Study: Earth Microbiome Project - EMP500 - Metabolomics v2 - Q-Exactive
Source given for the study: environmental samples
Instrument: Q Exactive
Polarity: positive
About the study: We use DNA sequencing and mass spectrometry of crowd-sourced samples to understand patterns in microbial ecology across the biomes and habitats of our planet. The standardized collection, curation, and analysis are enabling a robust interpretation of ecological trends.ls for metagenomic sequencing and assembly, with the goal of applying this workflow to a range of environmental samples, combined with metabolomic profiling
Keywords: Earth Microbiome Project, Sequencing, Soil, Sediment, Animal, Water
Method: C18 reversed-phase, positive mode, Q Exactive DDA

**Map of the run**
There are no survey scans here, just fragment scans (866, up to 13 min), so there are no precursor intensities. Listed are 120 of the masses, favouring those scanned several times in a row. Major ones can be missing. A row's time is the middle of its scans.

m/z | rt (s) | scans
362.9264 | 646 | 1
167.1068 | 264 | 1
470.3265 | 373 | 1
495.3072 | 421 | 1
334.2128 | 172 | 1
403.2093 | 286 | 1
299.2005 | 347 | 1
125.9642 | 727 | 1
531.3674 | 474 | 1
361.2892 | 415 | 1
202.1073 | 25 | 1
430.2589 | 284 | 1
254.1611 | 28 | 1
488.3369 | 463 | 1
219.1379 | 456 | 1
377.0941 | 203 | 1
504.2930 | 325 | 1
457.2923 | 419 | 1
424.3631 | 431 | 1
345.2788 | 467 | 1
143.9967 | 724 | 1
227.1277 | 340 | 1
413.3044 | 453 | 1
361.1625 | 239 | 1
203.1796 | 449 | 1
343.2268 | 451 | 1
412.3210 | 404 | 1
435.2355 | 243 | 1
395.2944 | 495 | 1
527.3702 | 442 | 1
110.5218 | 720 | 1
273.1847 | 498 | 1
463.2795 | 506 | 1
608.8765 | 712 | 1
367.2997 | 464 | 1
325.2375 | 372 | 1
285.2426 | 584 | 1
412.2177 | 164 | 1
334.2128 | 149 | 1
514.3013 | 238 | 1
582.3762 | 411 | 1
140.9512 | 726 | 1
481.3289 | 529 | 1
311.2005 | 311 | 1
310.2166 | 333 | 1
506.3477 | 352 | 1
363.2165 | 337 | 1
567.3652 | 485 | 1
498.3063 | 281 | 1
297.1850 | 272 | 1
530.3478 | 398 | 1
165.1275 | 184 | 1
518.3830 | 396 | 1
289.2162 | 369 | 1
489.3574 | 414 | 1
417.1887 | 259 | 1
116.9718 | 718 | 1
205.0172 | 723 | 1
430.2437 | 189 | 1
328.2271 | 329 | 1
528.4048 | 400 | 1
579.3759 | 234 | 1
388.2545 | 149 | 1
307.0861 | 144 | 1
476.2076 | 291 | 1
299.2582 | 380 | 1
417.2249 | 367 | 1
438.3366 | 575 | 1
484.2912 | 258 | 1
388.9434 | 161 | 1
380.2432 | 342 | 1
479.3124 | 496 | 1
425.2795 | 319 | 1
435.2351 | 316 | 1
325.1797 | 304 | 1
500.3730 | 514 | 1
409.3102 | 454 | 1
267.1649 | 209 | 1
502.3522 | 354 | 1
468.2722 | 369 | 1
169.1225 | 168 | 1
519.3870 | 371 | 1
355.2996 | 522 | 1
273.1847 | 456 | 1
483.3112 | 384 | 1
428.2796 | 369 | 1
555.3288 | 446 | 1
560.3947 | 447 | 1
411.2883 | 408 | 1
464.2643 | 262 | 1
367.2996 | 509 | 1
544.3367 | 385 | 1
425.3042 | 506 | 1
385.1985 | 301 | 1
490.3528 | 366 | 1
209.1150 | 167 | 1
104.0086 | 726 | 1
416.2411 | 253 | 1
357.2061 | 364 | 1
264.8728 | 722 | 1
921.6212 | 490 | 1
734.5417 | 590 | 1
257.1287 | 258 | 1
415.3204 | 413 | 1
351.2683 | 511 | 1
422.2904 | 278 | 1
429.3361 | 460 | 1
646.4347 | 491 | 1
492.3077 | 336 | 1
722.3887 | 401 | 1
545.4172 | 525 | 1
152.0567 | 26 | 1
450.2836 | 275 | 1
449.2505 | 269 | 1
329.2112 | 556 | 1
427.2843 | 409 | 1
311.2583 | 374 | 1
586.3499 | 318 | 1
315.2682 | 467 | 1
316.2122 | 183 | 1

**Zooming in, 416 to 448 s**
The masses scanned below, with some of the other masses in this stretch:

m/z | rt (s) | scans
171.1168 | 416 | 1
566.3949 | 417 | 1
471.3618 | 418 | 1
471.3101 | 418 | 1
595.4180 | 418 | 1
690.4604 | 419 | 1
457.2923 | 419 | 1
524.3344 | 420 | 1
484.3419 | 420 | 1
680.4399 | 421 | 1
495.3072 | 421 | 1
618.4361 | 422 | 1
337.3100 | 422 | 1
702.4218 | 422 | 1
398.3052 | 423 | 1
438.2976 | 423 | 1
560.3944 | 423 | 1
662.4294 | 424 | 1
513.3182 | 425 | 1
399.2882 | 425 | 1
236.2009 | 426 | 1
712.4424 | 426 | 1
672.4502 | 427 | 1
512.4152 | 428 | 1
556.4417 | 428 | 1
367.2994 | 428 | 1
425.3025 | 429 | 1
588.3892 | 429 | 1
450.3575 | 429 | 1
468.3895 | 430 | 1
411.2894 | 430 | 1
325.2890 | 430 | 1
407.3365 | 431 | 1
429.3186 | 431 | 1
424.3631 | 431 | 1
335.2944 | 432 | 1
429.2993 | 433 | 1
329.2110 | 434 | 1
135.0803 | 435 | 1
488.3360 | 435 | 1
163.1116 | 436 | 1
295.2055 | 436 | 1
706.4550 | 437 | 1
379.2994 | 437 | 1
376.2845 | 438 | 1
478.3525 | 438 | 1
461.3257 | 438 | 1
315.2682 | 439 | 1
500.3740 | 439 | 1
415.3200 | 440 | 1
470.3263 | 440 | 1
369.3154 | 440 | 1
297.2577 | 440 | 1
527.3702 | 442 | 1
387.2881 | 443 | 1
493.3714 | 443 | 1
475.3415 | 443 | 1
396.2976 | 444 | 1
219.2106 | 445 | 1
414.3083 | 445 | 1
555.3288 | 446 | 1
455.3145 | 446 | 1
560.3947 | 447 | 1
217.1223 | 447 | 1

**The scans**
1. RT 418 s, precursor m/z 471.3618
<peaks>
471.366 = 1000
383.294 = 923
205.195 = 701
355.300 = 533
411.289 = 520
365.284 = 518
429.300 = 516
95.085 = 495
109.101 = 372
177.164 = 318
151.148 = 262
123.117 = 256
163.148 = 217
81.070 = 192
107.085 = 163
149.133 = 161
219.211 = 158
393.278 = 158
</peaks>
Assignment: By mass alone: 163.148 C12H19+, 151.148 C11H19+, 149.133 C11H17+, 123.117 C9H15+, 109.101 C8H13+, 107.085 C8H11+, 95.085 C7H11+, 81.070 C6H9+. No confident formula. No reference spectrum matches.

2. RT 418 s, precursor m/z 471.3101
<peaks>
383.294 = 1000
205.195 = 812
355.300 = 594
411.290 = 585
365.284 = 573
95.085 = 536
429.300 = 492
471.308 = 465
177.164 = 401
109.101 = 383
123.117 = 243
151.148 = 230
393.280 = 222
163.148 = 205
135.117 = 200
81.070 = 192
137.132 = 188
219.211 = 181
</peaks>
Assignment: Ion C29H43O5+, likely [M+H]+ of C29H42O5; structure open.
Assigned peaks:
- 81.070 = C6H9+
- 95.085 = C7H11+
- 109.101 = C8H13+
- 123.117 = C9H15+
- 135.117 = C10H15+
- 137.132 = C10H17+
- 151.148 = C11H19+
- 163.148 = C12H19+
- 177.164 = C13H21+
- 205.195 = C15H25+
- 219.211 = C16H27+
- 355.300 = C25H39O+
- 365.284 = C26H37O+
- 383.294 = C26H39O2+
- 393.280 = C27H37O2+
- 411.290 = C27H39O3+
- 429.300 = C27H41O4+
- 471.308 = C29H43O5+ (precursor)
Ranked candidates for C29H42O5 [M+H]+:
- CCC1(C)CCCC2(C)C1CCC1(C)C2CC(OC(C)=O)C2(C)C3=C(C(=O)CC12)C(C)OC3=O, p=0.10
- none of these, p=0.90

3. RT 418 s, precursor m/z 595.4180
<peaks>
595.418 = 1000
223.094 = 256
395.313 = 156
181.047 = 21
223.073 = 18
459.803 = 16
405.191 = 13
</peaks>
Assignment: Ion C32H60NaO8+, likely [M+Na]+ of C32H60O8; structure open.
Assigned peaks:
- 181.047 = C7H10NaO4+
- 223.094 = C10H16NaO4+
- 395.313 = C22H44NaO4+
- 595.418 = C32H60NaO8+ (precursor)

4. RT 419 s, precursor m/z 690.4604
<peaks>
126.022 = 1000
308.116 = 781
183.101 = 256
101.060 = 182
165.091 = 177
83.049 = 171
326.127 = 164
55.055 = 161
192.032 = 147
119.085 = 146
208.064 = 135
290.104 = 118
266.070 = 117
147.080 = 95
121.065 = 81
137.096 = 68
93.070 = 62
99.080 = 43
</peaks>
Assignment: By mass alone: 137.096 C9H13O+, 121.065 C8H9O+, 119.085 C9H11+, 101.060 C5H9O2+, 93.070 C7H9+, 83.049 C5H7O+, 55.055 C4H7+. Tentative formulas, best first: C36H68NO9S+ 0.18. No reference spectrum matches.

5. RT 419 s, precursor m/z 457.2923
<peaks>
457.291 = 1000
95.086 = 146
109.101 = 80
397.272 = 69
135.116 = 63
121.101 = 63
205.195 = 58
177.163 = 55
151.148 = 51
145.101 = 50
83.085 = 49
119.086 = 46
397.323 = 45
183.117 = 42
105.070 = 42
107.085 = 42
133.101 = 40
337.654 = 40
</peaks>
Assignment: Best ion formula, uncertain: C26H42NaO5+.
Assigned peaks:
- 83.085 = C6H11+
- 95.086 = C7H11+
- 105.070 = C8H9+
- 107.085 = C8H11+
- 109.101 = C8H13+
- 119.086 = C9H11+
- 135.116 = C10H15+
- 145.101 = C11H13+
- 151.148 = C11H19+
- 177.163 = C13H21+
- 183.117 = C14H15+
- 205.195 = C15H25+
- 397.272 = C24H38NaO3+
- 457.291 = C26H42NaO5+ (precursor)

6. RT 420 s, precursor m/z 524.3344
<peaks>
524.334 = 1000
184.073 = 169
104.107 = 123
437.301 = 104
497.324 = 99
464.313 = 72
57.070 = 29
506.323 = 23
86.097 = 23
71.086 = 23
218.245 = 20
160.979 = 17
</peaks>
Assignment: Losses from the precursor: H2O to 506.323, HCN to 497.324, C2H4O2 to 464.313. Tentative formulas, best first: C25H51NO8P+ 0.89. If right, neutral C25H50NO8P, [M+H]+. Assuming C25H51NO8P+: fragment formulas: 506.323 C25H49NO7P+, 497.324 C24H50O8P+, 464.313 C23H47NO6P+, 437.301 C22H46O6P+, 184.073 C5H15NO4P+, 104.107 C5H14NO+, 86.097 C5H12N+, 71.086 C5H11+, 57.070 C4H9+. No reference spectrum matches.

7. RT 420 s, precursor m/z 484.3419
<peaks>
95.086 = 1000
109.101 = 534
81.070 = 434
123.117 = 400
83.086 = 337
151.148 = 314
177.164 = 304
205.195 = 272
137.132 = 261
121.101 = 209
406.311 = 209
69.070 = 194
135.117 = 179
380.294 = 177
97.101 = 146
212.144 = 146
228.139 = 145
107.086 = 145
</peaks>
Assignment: Composition C30H46NO4+; not identified further.
Assigned peaks:
- 69.070 = C5H9+
- 81.070 = C6H9+
- 83.086 = C6H11+
- 95.086 = C7H11+
- 97.101 = C7H13+
- 107.086 = C8H11+
- 109.101 = C8H13+
- 123.117 = C9H15+
- 135.117 = C10H15+
- 137.132 = C10H17+
- 151.148 = C11H19+
- 177.164 = C13H21+
- 205.195 = C15H25+
- 212.144 = C15H18N+
- 380.294 = C26H38NO+
- 406.311 = C28H40NO+

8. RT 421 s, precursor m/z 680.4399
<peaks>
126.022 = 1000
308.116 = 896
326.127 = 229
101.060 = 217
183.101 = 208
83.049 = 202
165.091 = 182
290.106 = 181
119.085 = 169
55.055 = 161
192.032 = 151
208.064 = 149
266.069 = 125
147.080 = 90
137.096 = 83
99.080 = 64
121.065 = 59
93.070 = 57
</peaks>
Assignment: [M+H]+ of C34H65NO10S; a weak lead is Carteriosulfonic acid C, CCCCCC=CC(O)CCCCCCCCCCCCCC(=O)OC(C)CC(O)C(O)CC(O)CCC(=O)NCCS(=O)(=O)O or something close to it.
Assigned peaks:
- 55.055 = C4H7+
- 83.049 = C5H7O+
- 93.070 = C7H9+
- 99.080 = C6H11O+
- 101.060 = C5H9O2+
- 119.085 = C9H11+
- 121.065 = C8H9O+
- 126.022 = C2H8NO3S+
- 137.096 = C9H13O+
- 147.080 = C10H11O+
- 165.091 = C10H13O2+
- 183.101 = C10H15O3+
- 192.032 = C6H10NO4S+
- 208.064 = C7H14NO4S+
- 266.069 = C9H16NO6S+
- 290.106 = C12H20NO5S+
- 308.116 = C12H22NO6S+
- 326.127 = C12H24NO7S+
Ranked candidates for C34H65NO10S [M+H]+:
- Carteriosulfonic acid C, CCCCCC=CC(O)CCCCCCCCCCCCCC(=O)OC(C)CC(O)C(O)CC(O)CCC(=O)NCCS(=O)(=O)O, p=0.32
- none of these, p=0.68

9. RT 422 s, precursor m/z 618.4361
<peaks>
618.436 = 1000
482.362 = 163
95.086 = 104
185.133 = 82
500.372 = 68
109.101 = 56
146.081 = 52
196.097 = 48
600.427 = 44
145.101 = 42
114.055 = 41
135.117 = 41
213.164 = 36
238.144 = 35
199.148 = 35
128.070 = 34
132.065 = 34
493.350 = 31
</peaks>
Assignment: Ion C36H60NO7+; neutral C36H59NO7, RDBE 8; structure open.
Assigned peaks:
- 95.086 = C7H11+
- 109.101 = C8H13+
- 114.055 = C5H8NO2+
- 128.070 = C6H10NO2+
- 132.065 = C5H10NO3+
- 135.117 = C10H15+
- 145.101 = C11H13+
- 146.081 = C6H12NO3+
- 185.133 = C14H17+
- 196.097 = C10H14NO3+
- 199.148 = C15H19+
- 213.164 = C16H21+
- 238.144 = C13H20NO3+
- 482.362 = C31H48NO3+
- 500.372 = C31H50NO4+
- 600.427 = C36H58NO6+
- 618.436 = C36H60NO7+ (precursor)

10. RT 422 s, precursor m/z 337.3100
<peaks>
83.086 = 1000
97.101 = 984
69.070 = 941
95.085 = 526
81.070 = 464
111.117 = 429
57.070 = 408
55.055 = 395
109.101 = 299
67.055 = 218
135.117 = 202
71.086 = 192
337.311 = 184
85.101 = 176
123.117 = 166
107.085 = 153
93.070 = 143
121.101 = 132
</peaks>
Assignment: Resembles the [M+H]+ spectrum of FA 22:1 (m/z 339.3258); the precursor differs by -H2. (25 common, 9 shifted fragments) Formula C22H40O2, [M+H]+. Likely change: two fewer hydrogens (one more ring or double bond).
Assigned peaks:
- 55.055 = C4H7+
- 57.070 = C4H9+
- 67.055 = C5H7+
- 69.070 = C5H9+
- 71.086 = C5H11+
- 81.070 = C6H9+
- 83.086 = C6H11+
- 85.101 = C6H13+
- 93.070 = C7H9+
- 95.085 = C7H11+
- 97.101 = C7H13+
- 107.085 = C8H11+
- 109.101 = C8H13+
- 111.117 = C8H15+
- 123.117 = C9H15+
- 135.117 = C10H15+
- 337.311 = C22H41O2+ (precursor)

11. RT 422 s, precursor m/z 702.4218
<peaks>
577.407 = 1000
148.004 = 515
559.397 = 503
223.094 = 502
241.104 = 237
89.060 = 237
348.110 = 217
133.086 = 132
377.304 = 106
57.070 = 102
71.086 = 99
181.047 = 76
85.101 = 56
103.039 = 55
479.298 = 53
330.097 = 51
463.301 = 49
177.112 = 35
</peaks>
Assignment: Appears at about the same time as scan 8, and together they fit one molecule, C34H65NO10S, as [M+H]+ there and [M+Na]+ here. [M+Na]+ of C34H65NO10S; a weak lead is Carteriosulfonic acid C, CCCCCC=CC(O)CCCCCCCCCCCCCC(=O)OC(C)CC(O)C(O)CC(O)CCC(=O)NCCS(=O)(=O)O or something close to it. This ion alone may not settle the call.
Assigned peaks:
- 57.070 = C4H9+
- 71.086 = C5H11+
- 85.101 = C6H13+
- 103.039 = C4H7O3+
- 181.047 = C7H10NaO4+
- 223.094 = C10H16NaO4+
- 348.110 = C12H23NNaO7S+
- 377.304 = C24H41O3+
- 479.298 = C25H44NaO7+
- 577.407 = C32H58NaO7+

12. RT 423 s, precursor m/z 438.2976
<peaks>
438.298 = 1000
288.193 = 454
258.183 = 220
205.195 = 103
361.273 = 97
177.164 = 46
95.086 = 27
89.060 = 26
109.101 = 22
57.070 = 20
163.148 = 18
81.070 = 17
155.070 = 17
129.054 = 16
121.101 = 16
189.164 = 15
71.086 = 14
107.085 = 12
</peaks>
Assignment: Best ion formula, uncertain: C26H41NNaO3+. This ion alone may not settle the call.
Assigned peaks:
- 57.070 = C4H9+
- 95.086 = C7H11+
- 109.101 = C8H13+
- 177.164 = C13H21+
- 205.195 = C15H25+
- 258.183 = C15H25NNaO+
- 288.193 = C16H27NNaO2+
- 361.273 = C23H37O3+
- 438.298 = C26H41NNaO3+ (precursor)

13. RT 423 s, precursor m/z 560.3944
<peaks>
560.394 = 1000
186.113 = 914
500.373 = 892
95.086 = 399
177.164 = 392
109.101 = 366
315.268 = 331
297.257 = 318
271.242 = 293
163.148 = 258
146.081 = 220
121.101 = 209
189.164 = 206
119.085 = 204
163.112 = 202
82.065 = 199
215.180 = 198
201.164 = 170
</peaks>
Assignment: Best ion formula, uncertain: C33H54NO6+.
Assigned peaks:
- 82.065 = C5H8N+
- 95.086 = C7H11+
- 109.101 = C8H13+
- 119.085 = C9H11+
- 146.081 = C6H12NO3+
- 163.112 = C11H15O+
- 163.148 = C12H19+
- 177.164 = C13H21+
- 186.113 = C9H16NO3+
- 189.164 = C14H21+
- 201.164 = C15H21+
- 215.180 = C16H23+
- 271.242 = C20H31+
- 297.257 = C22H33+
- 315.268 = C22H35O+
- 500.373 = C31H50NO4+
- 560.394 = C33H54NO6+ (precursor)

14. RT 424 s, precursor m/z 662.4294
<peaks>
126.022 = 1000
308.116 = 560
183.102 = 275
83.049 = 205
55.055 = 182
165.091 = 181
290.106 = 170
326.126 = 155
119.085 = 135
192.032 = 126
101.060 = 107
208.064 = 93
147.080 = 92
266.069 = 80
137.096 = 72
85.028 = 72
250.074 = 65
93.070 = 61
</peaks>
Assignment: Elutes with scan 8, and the two masses fit one molecule, C34H65NO10S, as [M+H]+ there and [M+H-H2O]+ here. The ion is then C34H64NO9S+.
Assigned peaks:
- 55.055 = C4H7+
- 83.049 = C5H7O+
- 85.028 = C4H5O2+
- 93.070 = C7H9+
- 101.060 = C5H9O2+
- 119.085 = C9H11+
- 126.022 = C2H8NO3S+
- 137.096 = C9H13O+
- 147.080 = C10H11O+
- 165.091 = C10H13O2+
- 183.102 = C10H15O3+
- 192.032 = C6H10NO4S+
- 208.064 = C7H14NO4S+
- 250.074 = C9H16NO5S+
- 266.069 = C9H16NO6S+
- 290.106 = C12H20NO5S+
- 308.116 = C12H22NO6S+
- 326.126 = C12H24NO7S+

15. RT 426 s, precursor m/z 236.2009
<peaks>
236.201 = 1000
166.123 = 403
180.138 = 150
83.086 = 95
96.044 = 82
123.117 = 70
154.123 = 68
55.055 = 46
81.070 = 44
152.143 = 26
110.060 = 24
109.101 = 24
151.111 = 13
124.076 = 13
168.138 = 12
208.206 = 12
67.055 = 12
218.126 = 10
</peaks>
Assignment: Ion C15H26NO+, likely [M+H]+ of C15H25NO; structure open.
Assigned peaks:
- 55.055 = C4H7+
- 81.070 = C6H9+
- 83.086 = C6H11+
- 96.044 = C5H6NO+
- 109.101 = C8H13+
- 110.060 = C6H8NO+
- 123.117 = C9H15+
- 152.143 = C10H18N+
- 154.123 = C9H16NO+
- 166.123 = C10H16NO+
- 180.138 = C11H18NO+
- 236.201 = C15H26NO+ (precursor)

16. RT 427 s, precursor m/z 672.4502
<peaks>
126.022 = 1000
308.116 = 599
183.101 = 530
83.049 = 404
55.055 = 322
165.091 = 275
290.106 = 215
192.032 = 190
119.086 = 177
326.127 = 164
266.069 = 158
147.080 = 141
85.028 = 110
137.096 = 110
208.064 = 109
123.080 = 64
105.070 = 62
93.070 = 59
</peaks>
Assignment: By mass alone: 123.080 C8H11O+, 119.086 C9H11+, 105.070 C8H9+, 93.070 C7H9+, 85.028 C4H5O2+, 83.049 C5H7O+, 55.055 C4H7+. No confident formula. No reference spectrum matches.

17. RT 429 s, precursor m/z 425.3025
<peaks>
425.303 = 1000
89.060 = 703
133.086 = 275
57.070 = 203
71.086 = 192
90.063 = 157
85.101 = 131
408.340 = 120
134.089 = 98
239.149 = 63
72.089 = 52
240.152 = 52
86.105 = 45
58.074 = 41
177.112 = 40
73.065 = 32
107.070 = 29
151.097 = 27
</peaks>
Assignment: Best ion formula, uncertain: C21H46O6P+. A better scan would help confirm this.
Assigned peaks:
- 57.070 = C4H9+
- 71.086 = C5H11+
- 73.065 = C4H9O+
- 85.101 = C6H13+
- 107.070 = C4H11O3+
- 425.303 = C21H46O6P+ (precursor)
Ranked candidates for C21H45O6P [M+H]+:
- CCCCCCCCCCCCCCCCCOCC(O)COP(=O)(O)OC (in silico), p=0.10
- none of these, p=0.90

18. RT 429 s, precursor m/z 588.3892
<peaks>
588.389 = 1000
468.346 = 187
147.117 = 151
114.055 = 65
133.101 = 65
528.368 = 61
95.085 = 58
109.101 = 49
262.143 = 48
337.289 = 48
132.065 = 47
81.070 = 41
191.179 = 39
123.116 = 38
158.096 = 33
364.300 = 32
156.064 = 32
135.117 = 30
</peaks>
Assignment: Ion C34H54NO7+, likely [M+H]+ of C34H53NO7; structure open.
Assigned peaks:
- 81.070 = C6H9+
- 95.085 = C7H11+
- 109.101 = C8H13+
- 114.055 = C5H8NO2+
- 123.116 = C9H15+
- 132.065 = C5H10NO3+
- 135.117 = C10H15+
- 147.117 = C11H15+
- 158.096 = C11H12N+
- 191.179 = C14H23+
- 262.143 = C15H20NO3+
- 337.289 = C25H37+
- 364.300 = C26H38N+
- 468.346 = C30H46NO3+
- 528.368 = C32H50NO5+
- 588.389 = C34H54NO7+ (precursor)

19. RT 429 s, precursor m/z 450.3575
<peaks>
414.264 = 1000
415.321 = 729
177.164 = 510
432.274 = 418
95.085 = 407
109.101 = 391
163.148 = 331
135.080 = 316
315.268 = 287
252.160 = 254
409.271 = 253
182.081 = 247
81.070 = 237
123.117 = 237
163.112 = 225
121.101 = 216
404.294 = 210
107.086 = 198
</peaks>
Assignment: Composition C27H48NO4+; not identified further.
Assigned peaks:
- 81.070 = C6H9+
- 95.085 = C7H11+
- 107.086 = C8H11+
- 109.101 = C8H13+
- 123.117 = C9H15+
- 135.080 = C9H11O+
- 163.112 = C11H15O+
- 163.148 = C12H19+
- 177.164 = C13H21+
- 182.081 = C9H12NO3+
- 252.160 = C14H22NO3+
- 315.268 = C22H35O+
- 415.321 = C27H43O3+

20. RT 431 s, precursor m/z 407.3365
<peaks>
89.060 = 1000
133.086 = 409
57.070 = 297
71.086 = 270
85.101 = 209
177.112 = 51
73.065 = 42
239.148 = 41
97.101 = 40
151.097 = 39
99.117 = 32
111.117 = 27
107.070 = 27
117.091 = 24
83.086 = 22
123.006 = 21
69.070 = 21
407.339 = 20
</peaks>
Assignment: [M+H]+, C22H46O6, CCCCCCCCCCCCOCCOCCOCCOCCOCCO, Laureth-5 [level 2] Chain, branch and double-bond positions are not determined. Compound class: Organooxygen compounds.
Assigned peaks:
- 57.070 = C4H9+
- 69.070 = C5H9+
- 71.086 = C5H11+
- 73.065 = C4H9O+
- 83.086 = C6H11+
- 85.101 = C6H13+
- 97.101 = C7H13+
- 99.117 = C7H15+
- 111.117 = C8H15+
- 117.091 = C6H13O2+
- 151.097 = C6H15O4+
- 239.148 = C10H23O6+
- 407.339 = C22H47O6+ (precursor)

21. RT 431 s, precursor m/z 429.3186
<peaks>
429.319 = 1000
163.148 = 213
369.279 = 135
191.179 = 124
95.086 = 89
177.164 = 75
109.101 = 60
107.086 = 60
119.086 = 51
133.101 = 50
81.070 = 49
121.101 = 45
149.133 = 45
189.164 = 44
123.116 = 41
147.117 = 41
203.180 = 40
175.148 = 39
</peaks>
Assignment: Appears at about the same time as scan 20, and the two masses fit one molecule, C22H46O6, as [M+H]+ there and [M+Na]+ here. Without that clue: By mass alone: 163.148 C12H19+, 149.133 C11H17+, 147.117 C11H15+, 123.116 C9H15+, 119.086 C9H11+, 109.101 C8H13+, 107.086 C8H11+, 95.086 C7H11+, 81.070 C6H9+. No confident formula. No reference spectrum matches.

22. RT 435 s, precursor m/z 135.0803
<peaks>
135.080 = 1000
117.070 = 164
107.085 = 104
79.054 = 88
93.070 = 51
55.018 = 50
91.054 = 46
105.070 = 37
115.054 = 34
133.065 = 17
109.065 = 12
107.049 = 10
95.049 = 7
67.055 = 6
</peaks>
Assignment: Composition C9H11O+; not identified further.
Assigned peaks:
- 55.018 = C3H3O+
- 79.054 = C6H7+
- 91.054 = C7H7+
- 93.070 = C7H9+
- 95.049 = C6H7O+
- 105.070 = C8H9+
- 107.049 = C7H7O+
- 107.085 = C8H11+
- 109.065 = C7H9O+
- 117.070 = C9H9+
- 135.080 = C9H11O+ (precursor)

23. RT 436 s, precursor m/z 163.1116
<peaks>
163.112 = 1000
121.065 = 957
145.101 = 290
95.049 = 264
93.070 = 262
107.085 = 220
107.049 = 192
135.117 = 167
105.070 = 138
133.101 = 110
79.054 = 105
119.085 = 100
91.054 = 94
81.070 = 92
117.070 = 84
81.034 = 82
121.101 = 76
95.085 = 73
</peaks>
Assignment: Composition C11H15O+; not identified further.
Assigned peaks:
- 79.054 = C6H7+
- 81.034 = C5H5O+
- 81.070 = C6H9+
- 91.054 = C7H7+
- 93.070 = C7H9+
- 95.049 = C6H7O+
- 95.085 = C7H11+
- 105.070 = C8H9+
- 107.049 = C7H7O+
- 107.085 = C8H11+
- 117.070 = C9H9+
- 119.085 = C9H11+
- 121.065 = C8H9O+
- 135.117 = C10H15+
- 145.101 = C11H13+
- 163.112 = C11H15O+ (precursor)

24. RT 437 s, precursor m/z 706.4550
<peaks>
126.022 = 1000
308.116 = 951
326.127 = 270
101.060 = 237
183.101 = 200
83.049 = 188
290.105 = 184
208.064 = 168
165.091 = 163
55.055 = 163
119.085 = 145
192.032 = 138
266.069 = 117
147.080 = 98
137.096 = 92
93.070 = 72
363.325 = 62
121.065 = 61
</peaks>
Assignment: Tentative formulas, best first: C36H68NO10S+ 0.50. Assuming C36H68NO10S+: fragment formulas: 363.325 C24H43O2+, 326.127 C12H24NO7S+, 308.116 C12H22NO6S+, 290.105 C12H20NO5S+, 266.069 C9H16NO6S+, 208.064 C7H14NO4S+, 192.032 C6H10NO4S+, 183.101 C10H15O3+, 165.091 C10H13O2+, 147.080 C10H11O+, 137.096 C9H13O+, 121.065 C8H9O+, 119.085 C9H11+, 101.060 C5H9O2+, 93.070 C7H9+, 83.049 C5H7O+, 55.055 C4H7+. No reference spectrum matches.

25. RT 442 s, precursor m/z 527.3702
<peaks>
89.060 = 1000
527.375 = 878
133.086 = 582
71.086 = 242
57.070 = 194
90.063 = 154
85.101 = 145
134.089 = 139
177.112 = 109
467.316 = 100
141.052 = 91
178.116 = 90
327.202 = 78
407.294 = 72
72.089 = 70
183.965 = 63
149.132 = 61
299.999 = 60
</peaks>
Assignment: By mass alone: 89.060 C4H9O2+, 85.101 C6H13+, 71.086 C5H11+, 57.070 C4H9+. No confident formula. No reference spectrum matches.

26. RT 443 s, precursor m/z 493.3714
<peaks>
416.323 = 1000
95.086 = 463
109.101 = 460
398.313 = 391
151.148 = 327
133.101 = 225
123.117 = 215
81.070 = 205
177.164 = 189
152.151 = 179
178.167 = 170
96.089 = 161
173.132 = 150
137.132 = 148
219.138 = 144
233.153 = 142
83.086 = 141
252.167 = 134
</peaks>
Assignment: By mass alone: 173.132 C13H17+, 151.148 C11H19+, 137.132 C10H17+, 123.117 C9H15+, 109.101 C8H13+, 95.086 C7H11+, 83.086 C6H11+, 81.070 C6H9+. No confident formula. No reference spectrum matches.

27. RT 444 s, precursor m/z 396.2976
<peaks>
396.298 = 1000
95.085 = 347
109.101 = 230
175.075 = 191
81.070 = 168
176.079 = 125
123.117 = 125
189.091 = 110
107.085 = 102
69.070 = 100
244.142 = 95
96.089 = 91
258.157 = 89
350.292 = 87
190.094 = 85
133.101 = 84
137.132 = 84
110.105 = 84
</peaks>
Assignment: Best ion formula, uncertain: C27H39O2+. The selected precursor is its M+1 isotope peak.

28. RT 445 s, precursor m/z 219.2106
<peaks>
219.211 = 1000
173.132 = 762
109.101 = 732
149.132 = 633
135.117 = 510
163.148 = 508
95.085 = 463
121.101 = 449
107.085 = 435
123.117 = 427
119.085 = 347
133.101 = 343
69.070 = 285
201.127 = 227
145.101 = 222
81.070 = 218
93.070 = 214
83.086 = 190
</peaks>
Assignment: Composition C16H27+; not identified further.
Assigned peaks:
- 69.070 = C5H9+
- 81.070 = C6H9+
- 83.086 = C6H11+
- 93.070 = C7H9+
- 95.085 = C7H11+
- 107.085 = C8H11+
- 109.101 = C8H13+
- 119.085 = C9H11+
- 123.117 = C9H15+
- 135.117 = C10H15+
- 149.132 = C11H17+
- 163.148 = C12H19+
- 219.211 = C16H27+ (precursor)

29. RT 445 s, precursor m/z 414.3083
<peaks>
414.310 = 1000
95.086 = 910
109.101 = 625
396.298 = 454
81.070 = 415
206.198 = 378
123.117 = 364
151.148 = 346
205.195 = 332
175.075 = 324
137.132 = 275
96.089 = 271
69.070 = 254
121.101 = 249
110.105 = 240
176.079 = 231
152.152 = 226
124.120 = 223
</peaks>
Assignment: Composition C27H41O3+; not identified further. The selected precursor is its M+1 isotope peak.

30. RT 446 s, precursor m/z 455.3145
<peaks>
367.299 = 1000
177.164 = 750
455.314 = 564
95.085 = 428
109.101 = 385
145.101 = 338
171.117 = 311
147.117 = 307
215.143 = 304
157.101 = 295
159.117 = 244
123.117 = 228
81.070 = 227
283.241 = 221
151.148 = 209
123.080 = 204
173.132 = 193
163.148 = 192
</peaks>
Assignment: Tentative formulas, best first: C29H43O4+ 0.55. Assuming C29H43O4+: fragments: 367.299 C26H39O+, 283.241 C21H31+, 215.143 C15H19O+, 177.164 C13H21+, 173.132 C13H17+, 171.117 C13H15+, 163.148 C12H19+, 159.117 C12H15+, 157.101 C12H13+, 151.148 C11H19+, 147.117 C11H15+, 145.101 C11H13+, 123.117 C9H15+, 123.080 C8H11O+, 109.101 C8H13+, 95.085 C7H11+, 81.070 C6H9+. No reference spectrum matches. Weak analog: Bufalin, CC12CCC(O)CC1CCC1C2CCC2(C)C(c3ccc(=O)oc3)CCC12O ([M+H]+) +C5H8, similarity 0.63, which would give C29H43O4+.

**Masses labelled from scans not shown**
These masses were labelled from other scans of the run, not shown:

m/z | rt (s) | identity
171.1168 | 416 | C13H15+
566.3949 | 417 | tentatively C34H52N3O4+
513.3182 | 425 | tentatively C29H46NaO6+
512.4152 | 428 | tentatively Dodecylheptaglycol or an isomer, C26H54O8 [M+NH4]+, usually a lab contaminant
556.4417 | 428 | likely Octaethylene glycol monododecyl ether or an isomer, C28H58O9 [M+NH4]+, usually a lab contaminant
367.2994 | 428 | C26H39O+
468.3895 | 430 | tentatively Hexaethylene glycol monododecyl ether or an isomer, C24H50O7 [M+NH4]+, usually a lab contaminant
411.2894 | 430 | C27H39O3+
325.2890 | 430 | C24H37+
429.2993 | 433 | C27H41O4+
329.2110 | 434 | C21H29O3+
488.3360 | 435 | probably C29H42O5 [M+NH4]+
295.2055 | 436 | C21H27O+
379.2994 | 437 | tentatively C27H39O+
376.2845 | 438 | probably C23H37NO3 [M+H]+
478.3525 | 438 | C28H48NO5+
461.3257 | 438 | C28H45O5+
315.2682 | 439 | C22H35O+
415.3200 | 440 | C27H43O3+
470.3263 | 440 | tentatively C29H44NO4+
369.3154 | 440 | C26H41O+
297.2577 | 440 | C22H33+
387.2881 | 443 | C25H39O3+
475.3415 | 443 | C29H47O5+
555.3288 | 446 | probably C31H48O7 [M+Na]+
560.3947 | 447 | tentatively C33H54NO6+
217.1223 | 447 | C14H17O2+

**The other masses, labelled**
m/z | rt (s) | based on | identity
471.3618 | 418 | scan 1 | unassigned
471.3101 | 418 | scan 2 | probably C29H42O5 [M+H]+
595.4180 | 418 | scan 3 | probably C32H60O8 [M+Na]+
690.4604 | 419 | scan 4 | unassigned
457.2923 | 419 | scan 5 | tentatively C26H42NaO5+
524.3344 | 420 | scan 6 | unassigned
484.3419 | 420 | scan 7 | C30H46NO4+
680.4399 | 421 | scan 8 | tentatively Carteriosulfonic acid C or an isomer, C34H65NO10S [M+H]+
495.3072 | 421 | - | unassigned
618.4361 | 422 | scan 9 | C36H60NO7+
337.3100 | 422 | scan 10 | probably C22H40O2 [M+H]+
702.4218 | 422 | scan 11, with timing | probably [M+Na]+ of the molecule that gives 680.4399 (tentatively Carteriosulfonic acid C or an isomer)
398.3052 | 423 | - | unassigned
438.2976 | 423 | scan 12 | tentatively C26H41NNaO3+
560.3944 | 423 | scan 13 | tentatively C33H54NO6+
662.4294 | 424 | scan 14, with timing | probably [M+H-H2O]+ of the molecule that gives 680.4399 (tentatively Carteriosulfonic acid C or an isomer)
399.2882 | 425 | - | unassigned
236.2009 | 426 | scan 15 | probably C15H25NO [M+H]+
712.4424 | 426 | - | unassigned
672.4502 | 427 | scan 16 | unassigned
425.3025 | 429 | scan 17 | tentatively C21H46O6P+
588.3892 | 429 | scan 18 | probably C34H53NO7 [M+H]+
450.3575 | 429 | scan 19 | C27H48NO4+
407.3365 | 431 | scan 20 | putatively Laureth-5 or an isomer, C22H46O6 [M+H]+, usually a lab contaminant
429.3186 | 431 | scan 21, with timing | probably [M+Na]+ of the molecule that gives 407.3365 (putatively Laureth-5 or an isomer), usually a lab contaminant
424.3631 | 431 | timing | probably [M+NH4]+ of the molecule that gives 407.3365 (putatively Laureth-5 or an isomer), usually a lab contaminant
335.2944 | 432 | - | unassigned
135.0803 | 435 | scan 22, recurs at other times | C9H11O+ (perhaps background, or a peak's tail)
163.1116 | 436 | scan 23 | C11H15O+
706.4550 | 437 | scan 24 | unassigned
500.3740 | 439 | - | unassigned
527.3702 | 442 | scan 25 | unassigned
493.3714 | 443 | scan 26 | unassigned
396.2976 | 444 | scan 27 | perhaps an isotope peak of C27H39O2+
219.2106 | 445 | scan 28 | C16H27+
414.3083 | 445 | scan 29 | perhaps an isotope peak of C27H41O3+
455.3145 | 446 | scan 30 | unassigned

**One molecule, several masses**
- At 421 s, 3 masses probably come from one molecule, tentatively Carteriosulfonic acid C or an isomer (C34H65NO10S): 680.4399 [M+H]+, 702.4218 [M+Na]+ and 662.4294 [M+H-H2O]+.
- At 431 s, 3 masses probably come from one molecule, putatively Laureth-5 or an isomer (C22H46O6), usually a lab contaminant: 407.3365 [M+H]+, 429.3186 [M+Na]+ and 424.3631 [M+NH4]+.